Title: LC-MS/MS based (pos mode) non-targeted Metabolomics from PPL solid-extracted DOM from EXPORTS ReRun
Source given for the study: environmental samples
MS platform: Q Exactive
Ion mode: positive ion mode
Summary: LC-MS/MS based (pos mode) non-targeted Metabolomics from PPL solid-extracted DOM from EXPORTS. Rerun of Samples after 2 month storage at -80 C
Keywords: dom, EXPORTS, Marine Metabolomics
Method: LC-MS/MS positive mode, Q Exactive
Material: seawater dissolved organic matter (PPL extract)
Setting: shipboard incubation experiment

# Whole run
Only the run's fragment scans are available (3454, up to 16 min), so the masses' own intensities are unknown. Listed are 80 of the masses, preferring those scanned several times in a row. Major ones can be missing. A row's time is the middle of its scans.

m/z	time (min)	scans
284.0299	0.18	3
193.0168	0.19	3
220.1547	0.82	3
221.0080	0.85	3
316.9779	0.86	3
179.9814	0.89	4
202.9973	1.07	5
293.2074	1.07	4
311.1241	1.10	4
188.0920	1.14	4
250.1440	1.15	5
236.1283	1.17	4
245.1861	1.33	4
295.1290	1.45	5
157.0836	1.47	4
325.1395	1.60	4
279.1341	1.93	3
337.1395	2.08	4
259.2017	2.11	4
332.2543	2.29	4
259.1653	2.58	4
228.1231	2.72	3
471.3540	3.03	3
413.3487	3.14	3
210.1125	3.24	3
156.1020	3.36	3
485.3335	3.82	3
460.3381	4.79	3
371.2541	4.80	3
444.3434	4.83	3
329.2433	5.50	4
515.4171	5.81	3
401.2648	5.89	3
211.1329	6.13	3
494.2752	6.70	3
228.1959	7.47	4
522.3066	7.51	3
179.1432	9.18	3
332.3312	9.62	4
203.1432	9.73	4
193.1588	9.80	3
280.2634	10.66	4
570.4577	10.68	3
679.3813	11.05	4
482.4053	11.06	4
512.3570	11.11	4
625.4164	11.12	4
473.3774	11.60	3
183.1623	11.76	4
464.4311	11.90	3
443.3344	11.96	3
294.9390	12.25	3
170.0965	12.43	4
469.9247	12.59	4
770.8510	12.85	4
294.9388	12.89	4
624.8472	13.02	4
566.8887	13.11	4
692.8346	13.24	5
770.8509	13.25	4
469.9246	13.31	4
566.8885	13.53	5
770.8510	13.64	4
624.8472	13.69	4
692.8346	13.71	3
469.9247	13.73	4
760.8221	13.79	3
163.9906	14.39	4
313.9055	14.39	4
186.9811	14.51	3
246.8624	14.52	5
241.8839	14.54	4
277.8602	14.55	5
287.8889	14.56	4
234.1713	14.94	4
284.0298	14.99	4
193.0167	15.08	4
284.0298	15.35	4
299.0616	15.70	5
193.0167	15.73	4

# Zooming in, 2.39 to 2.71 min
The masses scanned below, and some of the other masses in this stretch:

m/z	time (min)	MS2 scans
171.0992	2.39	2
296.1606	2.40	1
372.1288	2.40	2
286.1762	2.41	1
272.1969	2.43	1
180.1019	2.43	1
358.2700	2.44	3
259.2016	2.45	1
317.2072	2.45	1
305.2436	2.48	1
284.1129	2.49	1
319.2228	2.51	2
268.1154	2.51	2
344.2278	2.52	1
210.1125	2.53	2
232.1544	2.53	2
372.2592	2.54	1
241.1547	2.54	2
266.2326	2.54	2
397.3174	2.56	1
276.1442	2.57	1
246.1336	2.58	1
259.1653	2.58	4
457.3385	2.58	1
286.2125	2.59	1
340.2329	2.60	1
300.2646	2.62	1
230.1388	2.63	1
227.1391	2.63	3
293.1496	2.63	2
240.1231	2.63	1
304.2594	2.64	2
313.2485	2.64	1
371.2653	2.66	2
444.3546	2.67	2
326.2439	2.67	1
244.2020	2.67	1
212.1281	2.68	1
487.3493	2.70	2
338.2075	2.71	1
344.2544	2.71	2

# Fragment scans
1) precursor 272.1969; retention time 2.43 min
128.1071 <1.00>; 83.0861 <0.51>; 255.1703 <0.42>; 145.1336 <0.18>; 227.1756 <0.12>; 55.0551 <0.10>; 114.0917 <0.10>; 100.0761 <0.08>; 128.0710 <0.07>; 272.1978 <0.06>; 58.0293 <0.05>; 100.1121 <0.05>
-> Ion formula C13H26N3O3+; adduct and structure open. Class: Carboxylic acids and derivatives.
Fragment ions:
- m/z 272.1978 C13H26N3O3+ precursor
- m/z 255.1703 C13H23N2O3+ (loss of NH3)
- m/z 227.1756 C12H23N2O2+ (loss of CH3NO)
- m/z 145.1336 C7H17N2O+
- m/z 128.1071 C7H14NO+
- m/z 128.0710 C6H10NO2+
- m/z 114.0917 C6H12NO+
- m/z 100.1121 C6H14N+
- m/z 100.0761 C5H10NO+
- m/z 83.0861 C6H11+
- m/z 58.0293 C2H4NO+
- m/z 55.0551 C4H7+

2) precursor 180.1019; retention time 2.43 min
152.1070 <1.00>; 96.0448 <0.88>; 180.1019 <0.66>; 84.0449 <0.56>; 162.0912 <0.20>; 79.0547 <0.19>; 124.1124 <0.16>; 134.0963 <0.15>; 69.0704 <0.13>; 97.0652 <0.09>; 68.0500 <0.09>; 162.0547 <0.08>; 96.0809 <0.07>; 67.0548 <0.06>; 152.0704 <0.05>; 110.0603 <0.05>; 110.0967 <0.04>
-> Ion formula C10H14NO2+; adduct and structure open.
Fragment ions:
- m/z 180.1019 C10H14NO2+ precursor
- m/z 162.0912 C10H12NO+ (loss of H2O)
- m/z 152.1070 C9H14NO+ (loss of CO)
- m/z 152.0704 C8H10NO2+ (loss of C2H4)
- m/z 134.0963 C9H12N+ (loss of CH2O2)
- m/z 124.1124 C8H14N+ (loss of C2O2)
- m/z 110.0967 C7H12N+ (loss of C3H2O2)
- m/z 110.0603 C6H8NO+ (loss of C4H6O)
- m/z 97.0652 C6H9O+ (loss of C4H5NO)
- m/z 96.0809 C6H10N+ (loss of C4H4O2)
- m/z 96.0448 C5H6NO+ (loss of C5H8O)
- m/z 84.0449 C4H6NO+ (loss of C6H8O)
- m/z 79.0547 C6H7+
- m/z 69.0704 C5H9+
- m/z 68.0500 C4H6N+
- m/z 67.0548 C5H7+

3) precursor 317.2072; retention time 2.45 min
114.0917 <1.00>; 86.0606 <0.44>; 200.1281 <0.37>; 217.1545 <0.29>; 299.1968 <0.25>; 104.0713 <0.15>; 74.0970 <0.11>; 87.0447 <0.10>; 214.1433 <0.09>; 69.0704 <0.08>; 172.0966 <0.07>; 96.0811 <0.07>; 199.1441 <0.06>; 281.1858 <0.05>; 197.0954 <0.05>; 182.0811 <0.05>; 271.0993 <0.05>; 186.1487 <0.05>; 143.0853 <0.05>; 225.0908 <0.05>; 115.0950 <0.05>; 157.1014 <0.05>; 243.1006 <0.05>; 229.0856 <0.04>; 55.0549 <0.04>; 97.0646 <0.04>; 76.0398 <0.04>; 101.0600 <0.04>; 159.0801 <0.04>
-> Ion C15H29N2O5+, likely [M+H]+ of C15H28N2O5; structure open.
Structure candidates for C15H28N2O5 [M+H]+, most likely first:
- CC(C)(C)OC(=O)NCCCCCC(=O)NCCCC(=O)O, p=0.12
- something else, p=0.88
Fragment ions:
- m/z 299.1968 C15H27N2O4+ (loss of H2O)
- m/z 217.1545 C10H21N2O3+
- m/z 200.1281 C10H18NO3+
- m/z 199.1441 C10H19N2O2+
- m/z 186.1487 C10H20NO2+
- m/z 172.0966 C8H14NO3+
- m/z 159.0801 C11H11O+
- m/z 157.1014 C12H13+
- m/z 143.0853 C11H11+
- m/z 114.0917 C6H12NO+
- m/z 104.0713 C4H10NO2+
- m/z 101.0600 C5H9O2+
- m/z 97.0646 C6H9O+
- m/z 96.0811 C6H10N+
- m/z 87.0447 C4H7O2+
- m/z 86.0606 C4H8NO+
- m/z 76.0398 C2H6NO2+
- m/z 74.0970 C4H12N+
- m/z 69.0704 C5H9+
- m/z 55.0549 C4H7+

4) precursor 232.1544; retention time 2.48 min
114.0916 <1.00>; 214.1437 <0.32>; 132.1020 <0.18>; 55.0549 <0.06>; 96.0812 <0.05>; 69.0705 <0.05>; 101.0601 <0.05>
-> Ion formula C11H22NO4+; adduct and structure open.
Fragment ions:
- m/z 214.1437 C11H20NO3+ (loss of H2O)
- m/z 132.1020 C6H14NO2+
- m/z 114.0916 C6H12NO+
- m/z 101.0601 C5H9O2+
- m/z 96.0812 C6H10N+
- m/z 69.0705 C5H9+
- m/z 55.0549 C4H7+

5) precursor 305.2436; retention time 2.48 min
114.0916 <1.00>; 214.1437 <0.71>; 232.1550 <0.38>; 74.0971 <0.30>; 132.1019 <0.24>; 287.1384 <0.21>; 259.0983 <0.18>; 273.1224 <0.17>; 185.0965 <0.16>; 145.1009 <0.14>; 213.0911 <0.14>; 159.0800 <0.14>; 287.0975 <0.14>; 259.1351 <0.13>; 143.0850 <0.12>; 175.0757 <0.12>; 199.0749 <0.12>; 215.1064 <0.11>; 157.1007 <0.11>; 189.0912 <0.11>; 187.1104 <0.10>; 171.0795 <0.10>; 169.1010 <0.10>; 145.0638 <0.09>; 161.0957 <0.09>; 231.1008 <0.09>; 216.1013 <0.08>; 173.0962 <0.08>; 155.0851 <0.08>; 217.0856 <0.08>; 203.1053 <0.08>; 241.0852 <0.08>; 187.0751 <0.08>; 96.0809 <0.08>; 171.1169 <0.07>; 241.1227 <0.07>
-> Best ion formula, uncertain: C15H33N2O4+. A better scan would help confirm this.

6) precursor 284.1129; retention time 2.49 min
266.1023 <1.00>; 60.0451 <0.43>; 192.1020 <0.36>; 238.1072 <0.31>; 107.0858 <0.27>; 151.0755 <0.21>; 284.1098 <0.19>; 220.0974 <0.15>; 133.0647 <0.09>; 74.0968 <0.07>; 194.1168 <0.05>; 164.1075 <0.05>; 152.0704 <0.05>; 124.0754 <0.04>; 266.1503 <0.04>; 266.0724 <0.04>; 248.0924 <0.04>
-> Ion C13H18NO6+, likely [M+H]+ of C13H17NO6; structure open.
Fragment ions:
- m/z 266.1023 C13H16NO5+ (loss of H2O)
- m/z 248.0924 C13H14NO4+ (loss of 2 H2O)
- m/z 220.0974 C12H14NO3+ (loss of CH2O2 + H2O)
- m/z 192.1020 C11H14NO2+ (loss of C2H4O4)
- m/z 164.1075 C10H14NO+
- m/z 152.0704 C8H10NO2+
- m/z 151.0755 C9H11O2+
- m/z 133.0647 C9H9O+
- m/z 124.0754 C7H10NO+
- m/z 107.0858 C8H11+
- m/z 74.0968 C4H12N+
- m/z 60.0451 C2H6NO+

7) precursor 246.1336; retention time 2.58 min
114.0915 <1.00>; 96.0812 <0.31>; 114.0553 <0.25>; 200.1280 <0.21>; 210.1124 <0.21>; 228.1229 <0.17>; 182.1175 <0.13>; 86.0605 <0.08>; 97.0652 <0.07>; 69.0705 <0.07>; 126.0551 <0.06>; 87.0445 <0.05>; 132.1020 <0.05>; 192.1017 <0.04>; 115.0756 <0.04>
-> Ion formula C11H20NO5+; adduct and structure open. Class: Fatty Acyls.
Fragment ions:
- m/z 228.1229 C11H18NO4+ (loss of H2O)
- m/z 210.1124 C11H16NO3+ (loss of 2 H2O)
- m/z 200.1280 C10H18NO3+ (loss of CH2O2)
- m/z 192.1017 C11H14NO2+ (loss of 3 H2O)
- m/z 182.1175 C10H16NO2+ (loss of CH2O2 + H2O)
- m/z 132.1020 C6H14NO2+
- m/z 126.0551 C6H8NO2+
- m/z 115.0756 C6H11O2+
- m/z 114.0915 C6H12NO+
- m/z 114.0553 C5H8NO2+
- m/z 97.0652 C6H9O+
- m/z 96.0812 C6H10N+
- m/z 87.0445 C4H7O2+
- m/z 86.0605 C4H8NO+
- m/z 69.0705 C5H9+

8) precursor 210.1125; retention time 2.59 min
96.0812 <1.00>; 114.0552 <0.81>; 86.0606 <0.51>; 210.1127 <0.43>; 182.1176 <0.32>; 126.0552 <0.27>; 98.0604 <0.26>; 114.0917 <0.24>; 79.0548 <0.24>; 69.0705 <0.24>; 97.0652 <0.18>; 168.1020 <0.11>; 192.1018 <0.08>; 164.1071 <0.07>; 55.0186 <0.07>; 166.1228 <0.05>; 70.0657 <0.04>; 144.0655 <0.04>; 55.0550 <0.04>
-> Ion formula C11H16NO3+; adduct and structure open.
Fragment ions:
- m/z 210.1127 C11H16NO3+ precursor
- m/z 192.1018 C11H14NO2+ (loss of H2O)
- m/z 182.1176 C10H16NO2+ (loss of CO)
- m/z 168.1020 C9H14NO2+ (loss of C2H2O)
- m/z 166.1228 C10H16NO+ (loss of CO2)
- m/z 164.1071 C10H14NO+ (loss of CH2O2)
- m/z 144.0655 C6H10NO3+ (loss of C5H6)
- m/z 126.0552 C6H8NO2+ (loss of C5H8O)
- m/z 114.0917 C6H12NO+ (loss of C5H4O2)
- m/z 114.0552 C5H8NO2+ (loss of C6H8O)
- m/z 98.0604 C5H8NO+
- m/z 97.0652 C6H9O+
- m/z 96.0812 C6H10N+
- m/z 86.0606 C4H8NO+
- m/z 79.0548 C6H7+
- m/z 70.0657 C4H8N+
- m/z 69.0705 C5H9+
- m/z 55.0550 C4H7+
- m/z 55.0186 C3H3O+

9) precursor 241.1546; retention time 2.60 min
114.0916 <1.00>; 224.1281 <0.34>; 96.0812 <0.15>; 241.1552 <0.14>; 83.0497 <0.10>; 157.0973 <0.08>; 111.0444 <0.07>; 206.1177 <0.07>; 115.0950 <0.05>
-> Ion formula C12H21N2O3+; adduct and structure open.
Fragment ions:
- m/z 241.1552 C12H21N2O3+ precursor
- m/z 224.1281 C12H18NO3+ (loss of NH3)
- m/z 206.1177 C12H16NO2+ (loss of H2O + NH3)
- m/z 157.0973 C7H13N2O2+ (loss of C5H8O)
- m/z 114.0916 C6H12NO+
- m/z 111.0444 C6H7O2+
- m/z 96.0812 C6H10N+
- m/z 83.0497 C5H7O+

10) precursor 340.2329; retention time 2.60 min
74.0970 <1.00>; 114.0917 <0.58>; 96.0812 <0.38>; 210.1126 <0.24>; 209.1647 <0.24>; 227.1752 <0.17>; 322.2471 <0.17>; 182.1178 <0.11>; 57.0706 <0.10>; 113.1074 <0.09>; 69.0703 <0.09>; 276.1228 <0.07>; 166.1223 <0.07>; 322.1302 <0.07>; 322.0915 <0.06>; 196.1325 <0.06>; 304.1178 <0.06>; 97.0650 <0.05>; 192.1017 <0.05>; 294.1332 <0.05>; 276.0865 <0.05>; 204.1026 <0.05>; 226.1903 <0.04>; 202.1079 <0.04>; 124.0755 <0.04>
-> Fragments with one fitting formula: 114.0917 C6H12NO+, 113.1074 C6H13N2+, 97.0650 C6H9O+, 96.0812 C6H10N+, 74.0970 C4H12N+, 69.0703 C5H9+. Ranked ion formulas (unconfirmed): C15H34NO7+, score 0.32.

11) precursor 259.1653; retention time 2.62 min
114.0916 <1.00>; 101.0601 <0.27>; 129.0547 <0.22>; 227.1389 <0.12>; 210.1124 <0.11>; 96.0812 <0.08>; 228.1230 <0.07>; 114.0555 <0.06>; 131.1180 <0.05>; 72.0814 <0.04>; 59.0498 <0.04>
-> Ion C12H23N2O4+, likely [M+H]+ of C12H22N2O4; structure open.
Fragment ions:
- m/z 228.1230 C11H18NO4+ (loss of CH5N)
- m/z 227.1389 C11H19N2O3+ (loss of CH4O)
- m/z 210.1124 C11H16NO3+
- m/z 131.1180 C6H15N2O+
- m/z 129.0547 C6H9O3+
- m/z 114.0916 C6H12NO+
- m/z 114.0555 C5H8NO2+
- m/z 101.0601 C5H9O2+
- m/z 96.0812 C6H10N+
- m/z 72.0814 C4H10N+
- m/z 59.0498 C3H7O+

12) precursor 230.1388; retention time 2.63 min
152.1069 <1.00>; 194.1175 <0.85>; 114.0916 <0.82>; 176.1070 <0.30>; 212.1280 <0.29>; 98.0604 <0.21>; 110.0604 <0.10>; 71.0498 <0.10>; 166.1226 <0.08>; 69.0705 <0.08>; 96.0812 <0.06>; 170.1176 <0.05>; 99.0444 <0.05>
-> Ion C11H20NO4+, likely [M+H]+ of C11H19NO4; structure open.
Fragment ions:
- m/z 212.1280 C11H18NO3+ (loss of H2O)
- m/z 194.1175 C11H16NO2+ (loss of 2 H2O)
- m/z 176.1070 C11H14NO+ (loss of 3 H2O)
- m/z 170.1176 C9H16NO2+ (loss of C2H4O2)
- m/z 166.1226 C10H16NO+ (loss of CH2O2 + H2O)
- m/z 152.1069 C9H14NO+ (loss of C2H6O3)
- m/z 114.0916 C6H12NO+
- m/z 110.0604 C6H8NO+
- m/z 99.0444 C5H7O2+
- m/z 98.0604 C5H8NO+
- m/z 96.0812 C6H10N+
- m/z 71.0498 C4H7O+
- m/z 69.0705 C5H9+

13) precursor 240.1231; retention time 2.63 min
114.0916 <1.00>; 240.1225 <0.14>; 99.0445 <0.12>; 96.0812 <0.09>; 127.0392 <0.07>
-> Ion C12H18NO4+, likely [M+H]+ of C12H17NO4; structure open.
Fragment ions:
- m/z 240.1225 C12H18NO4+ precursor
- m/z 127.0392 C6H7O3+
- m/z 114.0916 C6H12NO+
- m/z 99.0445 C5H7O2+
- m/z 96.0812 C6H10N+

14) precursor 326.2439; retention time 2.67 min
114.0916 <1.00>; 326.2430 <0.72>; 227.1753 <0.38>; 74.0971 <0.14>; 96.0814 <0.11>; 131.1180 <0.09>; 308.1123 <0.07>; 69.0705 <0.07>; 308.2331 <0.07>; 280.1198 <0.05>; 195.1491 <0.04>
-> Ion formula C17H32N3O3+; adduct and structure open. This ion alone may not settle the call.
Fragment ions:
- m/z 326.2430 C17H32N3O3+ precursor
- m/z 227.1753 C12H23N2O2+ (loss of C5H9NO)
- m/z 195.1491 C11H19N2O+
- m/z 131.1180 C6H15N2O+
- m/z 114.0916 C6H12NO+
- m/z 96.0814 C6H10N+
- m/z 74.0971 C4H12N+
- m/z 69.0705 C5H9+

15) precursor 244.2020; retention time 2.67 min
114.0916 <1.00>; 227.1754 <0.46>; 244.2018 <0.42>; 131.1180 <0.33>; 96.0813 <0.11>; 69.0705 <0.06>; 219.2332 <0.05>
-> Ion formula C12H26N3O2+; adduct and structure open.
Fragment ions:
- m/z 244.2018 C12H26N3O2+ precursor
- m/z 227.1754 C12H23N2O2+ (loss of NH3)
- m/z 131.1180 C6H15N2O+
- m/z 114.0916 C6H12NO+
- m/z 96.0813 C6H10N+
- m/z 69.0705 C5H9+

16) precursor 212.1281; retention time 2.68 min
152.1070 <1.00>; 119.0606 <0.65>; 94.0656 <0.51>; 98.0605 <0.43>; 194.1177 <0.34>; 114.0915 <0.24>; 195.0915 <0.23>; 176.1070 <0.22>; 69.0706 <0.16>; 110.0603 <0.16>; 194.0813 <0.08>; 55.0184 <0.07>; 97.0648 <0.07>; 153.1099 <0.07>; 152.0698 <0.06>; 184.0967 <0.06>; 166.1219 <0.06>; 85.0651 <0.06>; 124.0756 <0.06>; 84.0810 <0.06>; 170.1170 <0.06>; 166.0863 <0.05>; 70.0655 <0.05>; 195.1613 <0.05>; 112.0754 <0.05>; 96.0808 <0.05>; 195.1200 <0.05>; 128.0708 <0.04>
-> Appears at about the same time as scan 12, and together they fit one molecule, C11H19NO4, as [M+H]+ there and [M+H-H2O]+ here. The ion is then C11H18NO3+.
Fragment ions:
- m/z 194.1177 C11H16NO2+ (loss of H2O)
- m/z 184.0967 C9H14NO3+ (loss of C2H4)
- m/z 176.1070 C11H14NO+ (loss of 2 H2O)
- m/z 166.0863 C9H12NO2+ (loss of C2H6O)
- m/z 152.1070 C9H14NO+ (loss of C2H4O2)
- m/z 128.0708 C6H10NO2+ (loss of C5H8O)
- m/z 124.0756 C7H10NO+ (loss of C4H8O2)
- m/z 114.0915 C6H12NO+ (loss of C5H6O2)
- m/z 112.0754 C6H10NO+
- m/z 110.0603 C6H8NO+
- m/z 98.0605 C5H8NO+
- m/z 97.0648 C6H9O+
- m/z 96.0808 C6H10N+
- m/z 94.0656 C6H8N+
- m/z 85.0651 C5H9O+
- m/z 84.0810 C5H10N+
- m/z 70.0655 C4H8N+
- m/z 69.0706 C5H9+
- m/z 55.0184 C3H3O+

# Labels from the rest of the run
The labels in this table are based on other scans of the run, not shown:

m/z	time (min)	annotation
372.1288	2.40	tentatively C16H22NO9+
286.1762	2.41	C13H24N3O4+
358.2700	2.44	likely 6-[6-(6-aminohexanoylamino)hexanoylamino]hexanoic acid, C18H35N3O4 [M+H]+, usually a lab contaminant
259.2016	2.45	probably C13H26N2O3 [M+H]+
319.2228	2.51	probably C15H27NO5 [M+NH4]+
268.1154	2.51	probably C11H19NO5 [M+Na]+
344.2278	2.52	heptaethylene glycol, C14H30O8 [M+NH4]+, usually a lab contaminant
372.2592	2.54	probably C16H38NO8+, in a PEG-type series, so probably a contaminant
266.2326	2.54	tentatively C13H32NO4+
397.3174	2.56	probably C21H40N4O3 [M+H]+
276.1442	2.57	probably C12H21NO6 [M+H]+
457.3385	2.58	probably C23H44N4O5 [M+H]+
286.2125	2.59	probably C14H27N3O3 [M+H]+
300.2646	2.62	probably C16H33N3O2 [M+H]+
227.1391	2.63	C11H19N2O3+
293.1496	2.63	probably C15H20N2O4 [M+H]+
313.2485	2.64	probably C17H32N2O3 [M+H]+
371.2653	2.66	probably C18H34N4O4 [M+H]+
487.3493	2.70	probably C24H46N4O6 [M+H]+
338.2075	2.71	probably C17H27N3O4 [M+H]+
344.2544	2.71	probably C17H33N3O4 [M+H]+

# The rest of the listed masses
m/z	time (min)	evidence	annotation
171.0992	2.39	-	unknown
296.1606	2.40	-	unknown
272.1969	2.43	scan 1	C13H26N3O3+
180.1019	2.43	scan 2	C10H14NO2+
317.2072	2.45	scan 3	probably C15H28N2O5 [M+H]+
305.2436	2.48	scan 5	tentatively C15H33N2O4+
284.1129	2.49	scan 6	probably C13H17NO6 [M+H]+
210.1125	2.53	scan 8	C11H16NO3+
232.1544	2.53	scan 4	C11H22NO4+
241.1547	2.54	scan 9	C12H21N2O3+
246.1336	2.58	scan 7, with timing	probably [M+H]+ of the molecule that gives 268.1154 (C11H19NO5)
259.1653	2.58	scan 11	probably C12H22N2O4 [M+H]+
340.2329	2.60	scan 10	unknown
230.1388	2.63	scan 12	probably C11H19NO4 [M+H]+
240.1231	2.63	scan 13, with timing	probably [M+H-2H2O]+ of the molecule that gives 276.1442 (C12H21NO6)
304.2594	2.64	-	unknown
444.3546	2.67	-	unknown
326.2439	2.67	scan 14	probably C17H32N3O3+
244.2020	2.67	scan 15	C12H26N3O2+
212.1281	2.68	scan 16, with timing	probably [M+H-H2O]+ of the molecule that gives 230.1388 (C11H19NO4)

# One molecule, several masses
- At 2.51 min, 2 masses probably come from one molecule, C11H19NO5: 268.1154 [M+Na]+ and 246.1336 [M+H]+.
- At 2.57 min, 2 masses probably come from one molecule, C12H21NO6: 276.1442 [M+H]+ and 240.1231 [M+H-2H2O]+.
- At 2.63 min, 2 masses probably come from one molecule, C11H19NO4: 230.1388 [M+H]+ and 212.1281 [M+H-H2O]+.